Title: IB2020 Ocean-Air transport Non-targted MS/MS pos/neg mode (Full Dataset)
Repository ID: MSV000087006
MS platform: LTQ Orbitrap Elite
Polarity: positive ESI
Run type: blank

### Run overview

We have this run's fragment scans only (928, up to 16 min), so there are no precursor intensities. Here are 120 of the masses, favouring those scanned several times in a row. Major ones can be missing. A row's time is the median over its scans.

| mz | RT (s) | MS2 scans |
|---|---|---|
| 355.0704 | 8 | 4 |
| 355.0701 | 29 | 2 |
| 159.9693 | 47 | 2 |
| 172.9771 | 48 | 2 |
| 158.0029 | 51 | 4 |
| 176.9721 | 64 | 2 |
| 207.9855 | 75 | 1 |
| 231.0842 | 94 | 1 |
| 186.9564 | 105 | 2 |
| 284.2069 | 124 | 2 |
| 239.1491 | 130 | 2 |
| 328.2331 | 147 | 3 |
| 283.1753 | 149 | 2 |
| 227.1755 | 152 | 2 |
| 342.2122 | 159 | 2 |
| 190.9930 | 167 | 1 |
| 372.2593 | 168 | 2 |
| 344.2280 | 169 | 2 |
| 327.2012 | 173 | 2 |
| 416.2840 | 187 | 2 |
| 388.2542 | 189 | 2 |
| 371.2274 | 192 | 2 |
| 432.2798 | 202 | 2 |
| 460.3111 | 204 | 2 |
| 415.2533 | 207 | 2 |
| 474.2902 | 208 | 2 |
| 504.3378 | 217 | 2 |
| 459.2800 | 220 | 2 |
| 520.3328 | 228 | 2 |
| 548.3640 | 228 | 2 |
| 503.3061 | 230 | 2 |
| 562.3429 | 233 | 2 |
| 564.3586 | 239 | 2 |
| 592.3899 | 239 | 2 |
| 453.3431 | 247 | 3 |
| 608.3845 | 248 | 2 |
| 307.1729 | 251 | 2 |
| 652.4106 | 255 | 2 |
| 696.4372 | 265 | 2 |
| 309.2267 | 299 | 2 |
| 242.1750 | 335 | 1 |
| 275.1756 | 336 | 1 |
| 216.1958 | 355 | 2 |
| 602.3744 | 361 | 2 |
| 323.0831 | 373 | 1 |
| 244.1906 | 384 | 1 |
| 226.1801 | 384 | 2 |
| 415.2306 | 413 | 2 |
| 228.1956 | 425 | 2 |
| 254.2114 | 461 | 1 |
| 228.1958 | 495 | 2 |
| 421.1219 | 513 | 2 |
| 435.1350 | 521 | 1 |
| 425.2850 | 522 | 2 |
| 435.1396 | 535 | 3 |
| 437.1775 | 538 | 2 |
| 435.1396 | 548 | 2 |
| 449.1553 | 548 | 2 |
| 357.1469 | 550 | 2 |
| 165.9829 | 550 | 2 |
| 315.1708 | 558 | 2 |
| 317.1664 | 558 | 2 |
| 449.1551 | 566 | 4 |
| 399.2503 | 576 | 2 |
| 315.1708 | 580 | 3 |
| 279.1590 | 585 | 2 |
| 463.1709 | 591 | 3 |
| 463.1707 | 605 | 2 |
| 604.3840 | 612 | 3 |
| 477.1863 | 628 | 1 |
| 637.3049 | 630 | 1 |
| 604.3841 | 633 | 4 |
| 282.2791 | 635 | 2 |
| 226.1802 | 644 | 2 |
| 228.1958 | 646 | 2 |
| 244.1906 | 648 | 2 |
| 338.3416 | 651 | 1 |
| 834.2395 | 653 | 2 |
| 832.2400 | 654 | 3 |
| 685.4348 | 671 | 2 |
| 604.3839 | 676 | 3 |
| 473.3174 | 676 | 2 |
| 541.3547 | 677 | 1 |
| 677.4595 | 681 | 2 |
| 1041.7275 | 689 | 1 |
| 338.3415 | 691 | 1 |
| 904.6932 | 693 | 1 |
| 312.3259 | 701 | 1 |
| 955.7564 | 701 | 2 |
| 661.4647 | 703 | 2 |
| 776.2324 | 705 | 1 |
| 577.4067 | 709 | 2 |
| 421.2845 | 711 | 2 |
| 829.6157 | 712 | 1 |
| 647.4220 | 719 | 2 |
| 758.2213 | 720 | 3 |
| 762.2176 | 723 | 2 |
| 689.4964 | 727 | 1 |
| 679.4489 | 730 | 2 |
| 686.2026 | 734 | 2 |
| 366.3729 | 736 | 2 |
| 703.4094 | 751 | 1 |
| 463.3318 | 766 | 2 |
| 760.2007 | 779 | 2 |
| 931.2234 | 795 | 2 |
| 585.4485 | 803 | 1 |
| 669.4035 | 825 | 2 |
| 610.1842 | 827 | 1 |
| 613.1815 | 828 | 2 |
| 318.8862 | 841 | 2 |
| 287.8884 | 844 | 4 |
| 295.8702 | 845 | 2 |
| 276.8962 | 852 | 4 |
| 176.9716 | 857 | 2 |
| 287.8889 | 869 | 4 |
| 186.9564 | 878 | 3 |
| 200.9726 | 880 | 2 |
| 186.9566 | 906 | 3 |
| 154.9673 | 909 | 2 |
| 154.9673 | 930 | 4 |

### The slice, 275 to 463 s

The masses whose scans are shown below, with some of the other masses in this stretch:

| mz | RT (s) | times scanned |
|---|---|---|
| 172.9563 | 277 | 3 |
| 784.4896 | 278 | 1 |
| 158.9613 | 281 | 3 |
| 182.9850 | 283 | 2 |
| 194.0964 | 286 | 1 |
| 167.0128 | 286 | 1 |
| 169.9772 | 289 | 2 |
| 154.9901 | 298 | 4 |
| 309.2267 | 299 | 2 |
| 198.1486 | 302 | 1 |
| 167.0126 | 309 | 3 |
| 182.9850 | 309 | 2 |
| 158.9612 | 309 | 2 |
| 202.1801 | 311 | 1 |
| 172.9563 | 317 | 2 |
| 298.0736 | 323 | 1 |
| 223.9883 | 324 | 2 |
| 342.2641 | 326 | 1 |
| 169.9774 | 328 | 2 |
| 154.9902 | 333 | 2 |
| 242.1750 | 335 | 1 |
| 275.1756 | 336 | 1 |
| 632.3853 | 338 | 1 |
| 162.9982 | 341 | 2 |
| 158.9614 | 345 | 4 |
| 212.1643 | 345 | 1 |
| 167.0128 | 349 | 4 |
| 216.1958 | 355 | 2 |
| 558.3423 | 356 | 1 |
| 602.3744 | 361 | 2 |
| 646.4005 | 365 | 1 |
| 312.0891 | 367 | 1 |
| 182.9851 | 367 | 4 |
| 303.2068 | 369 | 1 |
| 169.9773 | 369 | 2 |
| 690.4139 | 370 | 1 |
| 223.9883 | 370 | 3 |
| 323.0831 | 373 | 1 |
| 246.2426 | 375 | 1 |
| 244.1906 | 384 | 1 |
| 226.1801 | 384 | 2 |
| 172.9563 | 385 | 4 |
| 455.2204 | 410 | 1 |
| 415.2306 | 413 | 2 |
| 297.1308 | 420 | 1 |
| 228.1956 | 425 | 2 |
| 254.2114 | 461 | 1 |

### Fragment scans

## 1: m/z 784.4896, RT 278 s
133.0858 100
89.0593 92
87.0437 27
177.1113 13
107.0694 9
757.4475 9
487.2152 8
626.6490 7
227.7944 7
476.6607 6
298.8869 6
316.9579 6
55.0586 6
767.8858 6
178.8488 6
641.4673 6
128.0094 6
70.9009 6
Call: [M+NH4]+ of C34H70O18, probably HO-PEG17-OH, OCCOCCOCCOCCOCCOCCOCCOCCOCCOCCOCCOCCOCCOCCOCCOCCOCCO. (p = 0.83). Class: Organooxygen compounds.
Ranked candidates for C34H70O18 [M+NH4]+: HO-PEG17-OH, OCCOCCOCCOCCOCCOCCOCCOCCOCCOCCOCCOCCOCCOCCOCCOCCOCCO (83%); none of these (17%)
Peak assignments: 87.0437 C4H7O2+; 89.0593 C4H9O2+ (*CCOCCO); 107.0694 C4H11O3+ (*OCCOCCO); 133.0858 C6H13O3+ (*CCOCCOCCO); 177.1113 C8H17O4+ (*CCOCCOCCOCCO)

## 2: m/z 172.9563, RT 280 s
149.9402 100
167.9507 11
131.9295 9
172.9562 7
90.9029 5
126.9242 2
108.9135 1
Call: Reads as inorganic or metal-containing ion. (p = 0.80)

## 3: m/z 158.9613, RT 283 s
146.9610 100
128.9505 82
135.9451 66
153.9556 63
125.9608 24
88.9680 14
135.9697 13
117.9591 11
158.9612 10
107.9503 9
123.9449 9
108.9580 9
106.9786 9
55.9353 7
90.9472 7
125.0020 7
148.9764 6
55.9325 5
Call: Reads as inorganic or metal-containing ion. (p = 0.80)

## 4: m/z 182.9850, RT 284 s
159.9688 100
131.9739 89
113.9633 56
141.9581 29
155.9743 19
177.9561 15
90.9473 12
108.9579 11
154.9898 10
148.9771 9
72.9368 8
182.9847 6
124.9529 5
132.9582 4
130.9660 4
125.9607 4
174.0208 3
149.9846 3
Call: Reads as inorganic or metal-containing ion. (p = 0.80)

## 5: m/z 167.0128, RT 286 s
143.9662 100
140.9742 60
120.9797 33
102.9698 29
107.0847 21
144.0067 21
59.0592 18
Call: Reads as inorganic or metal-containing ion. (p = 0.80)

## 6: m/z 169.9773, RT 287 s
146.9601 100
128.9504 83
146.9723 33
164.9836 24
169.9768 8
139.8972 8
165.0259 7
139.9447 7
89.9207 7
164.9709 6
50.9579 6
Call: Reads as inorganic or metal-containing ion. (p = 0.80)

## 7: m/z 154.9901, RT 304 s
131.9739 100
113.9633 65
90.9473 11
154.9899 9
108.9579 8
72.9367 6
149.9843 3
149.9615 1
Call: Reads as inorganic or metal-containing ion. (p = 0.80)

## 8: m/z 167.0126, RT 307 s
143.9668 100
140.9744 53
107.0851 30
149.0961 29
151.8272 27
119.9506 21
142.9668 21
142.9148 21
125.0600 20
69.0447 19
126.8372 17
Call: Reads as inorganic or metal-containing ion. (p = 0.65)

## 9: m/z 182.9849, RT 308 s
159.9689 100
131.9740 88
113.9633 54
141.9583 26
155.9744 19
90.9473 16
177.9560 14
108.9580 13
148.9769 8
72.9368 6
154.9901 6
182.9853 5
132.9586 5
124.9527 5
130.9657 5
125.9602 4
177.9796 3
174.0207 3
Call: Reads as inorganic or metal-containing ion. (p = 0.80)

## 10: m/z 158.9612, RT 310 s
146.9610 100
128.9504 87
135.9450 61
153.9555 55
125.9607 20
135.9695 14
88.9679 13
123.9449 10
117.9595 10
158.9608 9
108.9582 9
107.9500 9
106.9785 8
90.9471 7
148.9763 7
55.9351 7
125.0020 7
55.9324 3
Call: Reads as inorganic or metal-containing ion. (p = 0.80)

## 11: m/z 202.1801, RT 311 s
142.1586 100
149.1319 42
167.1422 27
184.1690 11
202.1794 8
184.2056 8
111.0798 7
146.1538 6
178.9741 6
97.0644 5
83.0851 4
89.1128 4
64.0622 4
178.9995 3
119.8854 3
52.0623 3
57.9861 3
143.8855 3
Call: The ion is C11H24NO2+. This scan alone may not settle the call. (p = 0.97).
Peak assignments: 83.0851 C6H11+ loss of C5H13NO2; 97.0644 C6H9O+; 111.0798 C7H11O+; 142.1586 C9H20N+ loss of C2H4O2; 146.1538 C8H20NO+ loss of C3H4O; 149.1319 C11H17+ loss of 2 H2O + NH3; 167.1422 C11H19O+ loss of H2O + NH3; 184.1690 C11H22NO+ loss of H2O; 202.1794 precursor

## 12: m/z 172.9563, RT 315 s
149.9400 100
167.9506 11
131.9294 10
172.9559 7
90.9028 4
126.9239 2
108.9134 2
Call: Reads as inorganic or metal-containing ion. (p = 0.80)

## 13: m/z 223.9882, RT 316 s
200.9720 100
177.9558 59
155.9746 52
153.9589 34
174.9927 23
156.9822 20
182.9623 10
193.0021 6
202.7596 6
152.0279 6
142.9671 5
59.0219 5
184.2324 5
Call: Reads as inorganic or metal-containing ion. (p = 0.80)

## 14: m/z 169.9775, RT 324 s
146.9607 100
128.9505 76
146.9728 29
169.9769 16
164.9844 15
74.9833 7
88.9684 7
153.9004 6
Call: Reads as inorganic or metal-containing ion. (p = 0.80)

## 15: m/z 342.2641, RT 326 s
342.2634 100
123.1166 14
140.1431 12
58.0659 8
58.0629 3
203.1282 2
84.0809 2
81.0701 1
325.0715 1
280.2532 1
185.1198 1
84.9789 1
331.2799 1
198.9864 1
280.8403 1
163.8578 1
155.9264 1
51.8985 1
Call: Tentative composition C19H36NO4+. This scan alone may not settle the call. (p = 0.83).
Peak assignments: 58.0659 C3H8N+; 81.0701 C6H9+; 84.0809 C5H10N+; 123.1166 C9H15+; 140.1431 C9H18N+; 203.1282 C10H19O4+ loss of C9H17N; 342.2634 precursor

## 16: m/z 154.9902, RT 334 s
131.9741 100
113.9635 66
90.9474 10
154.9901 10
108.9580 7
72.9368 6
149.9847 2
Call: Reads as inorganic or metal-containing ion. (p = 0.80)

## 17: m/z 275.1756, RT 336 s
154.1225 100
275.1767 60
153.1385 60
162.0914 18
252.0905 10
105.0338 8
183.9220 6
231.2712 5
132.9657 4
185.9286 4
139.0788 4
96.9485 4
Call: Tentative formulas, best first: C16H23N2O2+ 0.79. The first would be C16H22N2O2 as [M+H]+. Under C16H23N2O2+: fragment formulas: 162.0914 C10H12NO+, 154.1225 C9H16NO+, 153.1385 C9H17N2+, 105.0338 C7H5O+.

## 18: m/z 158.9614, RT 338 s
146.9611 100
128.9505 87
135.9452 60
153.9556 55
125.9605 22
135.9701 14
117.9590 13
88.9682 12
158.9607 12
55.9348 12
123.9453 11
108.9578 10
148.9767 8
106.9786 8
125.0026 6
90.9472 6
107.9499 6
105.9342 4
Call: Reads as salt cluster ion. (p = 0.80)

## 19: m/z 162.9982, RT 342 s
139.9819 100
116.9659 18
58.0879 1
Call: Reads as inorganic or metal-containing ion. This scan alone may not settle the call. (p = 0.78)

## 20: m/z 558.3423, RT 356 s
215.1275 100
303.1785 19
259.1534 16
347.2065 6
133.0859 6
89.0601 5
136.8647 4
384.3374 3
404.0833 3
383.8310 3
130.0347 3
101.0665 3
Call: Tentative formulas, best first: C32H48NO7+ 0.80. Under C32H48NO7+: fragments: 347.2065 C17H31O7+, 303.1785 C15H27O6+, 259.1534 C13H23O5+, 215.1275 C11H19O4+.

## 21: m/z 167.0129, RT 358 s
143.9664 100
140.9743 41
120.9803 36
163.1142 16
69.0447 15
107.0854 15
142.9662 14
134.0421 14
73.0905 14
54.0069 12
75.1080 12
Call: Reads as inorganic or metal-containing ion. (p = 0.80)

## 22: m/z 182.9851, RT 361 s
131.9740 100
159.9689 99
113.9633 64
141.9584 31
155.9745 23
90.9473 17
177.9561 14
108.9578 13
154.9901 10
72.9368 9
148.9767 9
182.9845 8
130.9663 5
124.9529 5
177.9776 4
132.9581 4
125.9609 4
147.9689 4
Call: Reads as inorganic or metal-containing ion. (p = 0.80)

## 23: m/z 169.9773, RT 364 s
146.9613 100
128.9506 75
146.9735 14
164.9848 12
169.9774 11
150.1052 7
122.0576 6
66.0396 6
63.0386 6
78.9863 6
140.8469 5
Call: Reads as inorganic or metal-containing ion. (p = 0.80)

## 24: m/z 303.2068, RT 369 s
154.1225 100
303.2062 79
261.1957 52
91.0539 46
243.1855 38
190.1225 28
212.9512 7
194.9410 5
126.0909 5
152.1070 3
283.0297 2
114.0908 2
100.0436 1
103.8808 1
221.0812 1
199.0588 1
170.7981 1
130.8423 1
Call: Likely formula C18H26N2O2 ([M+H]+, ion C18H27N2O2+). (p = 0.98).
Ranked candidates for C18H26N2O2 [M+H]+: CC(=O)N(CCCN1CCCCCC1=O)Cc1ccccc1 (in silico) (15%); none of these (85%)
Peak assignments: 91.0539 C7H7+; 126.0909 C7H12NO+ loss of C11H15NO; 154.1225 C9H16NO+ loss of C9H11NO; 190.1225 C12H16NO+ loss of C6H11NO; 243.1855 C16H23N2+ loss of C2H4O2; 261.1957 C16H25N2O+ loss of C2H2O; 303.2062 precursor

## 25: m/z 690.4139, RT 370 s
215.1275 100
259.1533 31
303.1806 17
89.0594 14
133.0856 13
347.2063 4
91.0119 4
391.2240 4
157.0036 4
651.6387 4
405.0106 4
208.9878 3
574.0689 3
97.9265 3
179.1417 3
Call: No annotation.

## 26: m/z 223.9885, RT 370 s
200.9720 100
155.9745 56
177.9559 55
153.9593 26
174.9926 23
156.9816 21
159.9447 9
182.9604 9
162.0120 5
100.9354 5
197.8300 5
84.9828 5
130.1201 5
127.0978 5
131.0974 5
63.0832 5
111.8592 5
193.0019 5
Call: Reads as inorganic or metal-containing ion. (p = 0.80)

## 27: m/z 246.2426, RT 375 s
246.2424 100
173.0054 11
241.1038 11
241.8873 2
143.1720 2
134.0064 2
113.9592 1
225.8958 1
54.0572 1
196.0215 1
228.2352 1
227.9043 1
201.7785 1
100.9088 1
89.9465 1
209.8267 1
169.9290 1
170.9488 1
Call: The ion is C14H32NO2+. This scan alone may not settle the call.

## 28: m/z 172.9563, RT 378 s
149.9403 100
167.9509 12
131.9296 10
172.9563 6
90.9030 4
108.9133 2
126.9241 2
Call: Reads as inorganic or metal-containing ion. (p = 0.80)

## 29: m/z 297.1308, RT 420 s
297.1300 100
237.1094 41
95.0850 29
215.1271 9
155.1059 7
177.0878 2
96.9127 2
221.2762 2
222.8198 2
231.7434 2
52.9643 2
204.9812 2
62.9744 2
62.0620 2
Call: Likely formula C13H22O6 ([M+Na]+, ion C13H22NaO6+). (p = 0.99). Class: Carboxylic acids and derivatives.
Ranked candidates for C13H22O6 [M+Na]+: 4,7-diacetyloxyheptyl acetate, CC(=O)OCCCC(CCCOC(C)=O)OC(C)=O (4%); 2,2-bis(acetyloxymethyl)pentyl acetate, CCCC(COC(C)=O)(COC(C)=O)COC(C)=O (4%); (3,5-diacetyloxy-2,4-dimethylpentyl) acetate, CC(=O)OCC(C)C(OC(C)=O)C(C)COC(C)=O (4%); CCCCC(OC(C)=O)C(COC(C)=O)OC(C)=O (in silico) (3%); none of these (85%)
Peak assignments: 95.0850 C7H11+; 155.1059 C9H15O2+ loss of C4H7NaO4; 177.0878 C9H14NaO2+ loss of C4H8O4; 215.1271 C11H19O4+ loss of C2H3NaO2; 237.1094 C11H18NaO4+ loss of C2H4O2; 297.1300 precursor

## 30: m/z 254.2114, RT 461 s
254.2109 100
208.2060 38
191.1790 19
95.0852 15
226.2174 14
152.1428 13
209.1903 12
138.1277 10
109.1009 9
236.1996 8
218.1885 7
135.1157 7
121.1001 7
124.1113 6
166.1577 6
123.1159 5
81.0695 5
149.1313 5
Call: The ion is C15H28NO2+. (p = 0.99).
Peak assignments: 81.0695 C6H9+ loss of C9H19NO2; 95.0852 C7H11+ loss of C8H17NO2; 109.1009 C8H13+ loss of C7H15NO2; 121.1001 C9H13+ loss of C6H15NO2; 123.1159 C9H15+ loss of C6H13NO2; 124.1113 C8H14N+ loss of C7H14O2; 135.1157 C10H15+ loss of C5H13NO2; 138.1277 C9H16N+ loss of C6H12O2; 149.1313 C11H17+ loss of C4H11NO2; 152.1428 C10H18N+ loss of C5H10O2; 166.1577 C11H20N+ loss of C4H8O2; 191.1790 C14H23+ loss of CH5NO2; 208.2060 C14H26N+ loss of CH2O2; 209.1903 C14H25O+ loss of CH3NO; 236.1996 C15H26NO+ loss of H2O; 254.2109 precursor

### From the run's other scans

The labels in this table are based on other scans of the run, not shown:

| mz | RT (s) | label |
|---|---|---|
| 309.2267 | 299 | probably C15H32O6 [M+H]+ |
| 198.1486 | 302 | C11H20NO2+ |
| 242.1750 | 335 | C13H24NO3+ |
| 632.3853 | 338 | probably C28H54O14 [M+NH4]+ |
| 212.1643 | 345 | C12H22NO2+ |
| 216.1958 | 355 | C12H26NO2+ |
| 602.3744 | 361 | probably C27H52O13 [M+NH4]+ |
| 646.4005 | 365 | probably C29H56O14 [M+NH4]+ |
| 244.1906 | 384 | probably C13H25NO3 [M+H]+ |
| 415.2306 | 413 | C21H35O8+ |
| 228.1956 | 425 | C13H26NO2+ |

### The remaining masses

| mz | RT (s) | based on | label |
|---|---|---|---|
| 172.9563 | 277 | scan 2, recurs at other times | probably an inorganic or metal-containing ion (perhaps background, or a peak's tail) |
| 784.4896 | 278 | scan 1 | likely HO-PEG17-OH, C34H70O18 [M+NH4]+, usually a lab contaminant |
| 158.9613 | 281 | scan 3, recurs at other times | probably an inorganic or metal-containing ion (perhaps background, or a peak's tail) |
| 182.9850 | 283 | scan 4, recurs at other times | probably an inorganic or metal-containing ion (perhaps background, or a peak's tail) |
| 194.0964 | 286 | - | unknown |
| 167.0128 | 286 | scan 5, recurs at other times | probably an inorganic or metal-containing ion (perhaps background, or a peak's tail) |
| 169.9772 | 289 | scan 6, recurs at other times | probably an inorganic or metal-containing ion (perhaps background, or a peak's tail) |
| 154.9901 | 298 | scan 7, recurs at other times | probably an inorganic or metal-containing ion (perhaps background, or a peak's tail) |
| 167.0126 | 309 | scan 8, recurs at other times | probably an inorganic or metal-containing ion (perhaps background, or a peak's tail) |
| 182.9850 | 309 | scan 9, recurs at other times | probably an inorganic or metal-containing ion (perhaps background, or a peak's tail) |
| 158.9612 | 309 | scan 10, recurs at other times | probably an inorganic or metal-containing ion (perhaps background, or a peak's tail) |
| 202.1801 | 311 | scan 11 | probably C11H24NO2+ |
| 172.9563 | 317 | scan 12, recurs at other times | probably an inorganic or metal-containing ion (perhaps background, or a peak's tail) |
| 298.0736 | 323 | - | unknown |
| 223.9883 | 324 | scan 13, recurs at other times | probably an inorganic or metal-containing ion (perhaps background, or a peak's tail) |
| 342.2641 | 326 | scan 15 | tentatively C19H36NO4+ |
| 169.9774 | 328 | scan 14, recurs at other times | probably an inorganic or metal-containing ion (perhaps background, or a peak's tail) |
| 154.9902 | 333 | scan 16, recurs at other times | probably an inorganic or metal-containing ion (perhaps background, or a peak's tail) |
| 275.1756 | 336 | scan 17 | unknown |
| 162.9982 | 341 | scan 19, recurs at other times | probably an inorganic or metal-containing ion (perhaps background, or a peak's tail) |
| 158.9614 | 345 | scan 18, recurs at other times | probably a salt cluster ion (perhaps background, or a peak's tail) |
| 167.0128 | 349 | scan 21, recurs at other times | probably an inorganic or metal-containing ion (perhaps background, or a peak's tail) |
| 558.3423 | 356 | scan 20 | unknown |
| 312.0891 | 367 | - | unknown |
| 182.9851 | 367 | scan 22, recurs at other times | probably an inorganic or metal-containing ion (perhaps background, or a peak's tail) |
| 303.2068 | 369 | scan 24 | probably C18H26N2O2 [M+H]+ |
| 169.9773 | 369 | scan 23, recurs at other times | probably an inorganic or metal-containing ion (perhaps background, or a peak's tail) |
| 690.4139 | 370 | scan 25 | unknown |
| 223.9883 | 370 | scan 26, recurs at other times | probably an inorganic or metal-containing ion (perhaps background, or a peak's tail) |
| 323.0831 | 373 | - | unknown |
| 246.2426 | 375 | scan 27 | probably C14H32NO2+ |
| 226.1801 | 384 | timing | probably [M+H-H2O]+ of the molecule that gives 244.1906 (C13H25NO3) |
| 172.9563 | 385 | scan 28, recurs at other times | probably an inorganic or metal-containing ion (perhaps background, or a peak's tail) |
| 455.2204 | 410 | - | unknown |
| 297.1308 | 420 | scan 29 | probably C13H22O6 [M+Na]+ |
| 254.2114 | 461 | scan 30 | C15H28NO2+ |

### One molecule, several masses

- At 384 s, 2 masses probably come from one molecule, C13H25NO3: 244.1906 [M+H]+ and 226.1801 [M+H-H2O]+.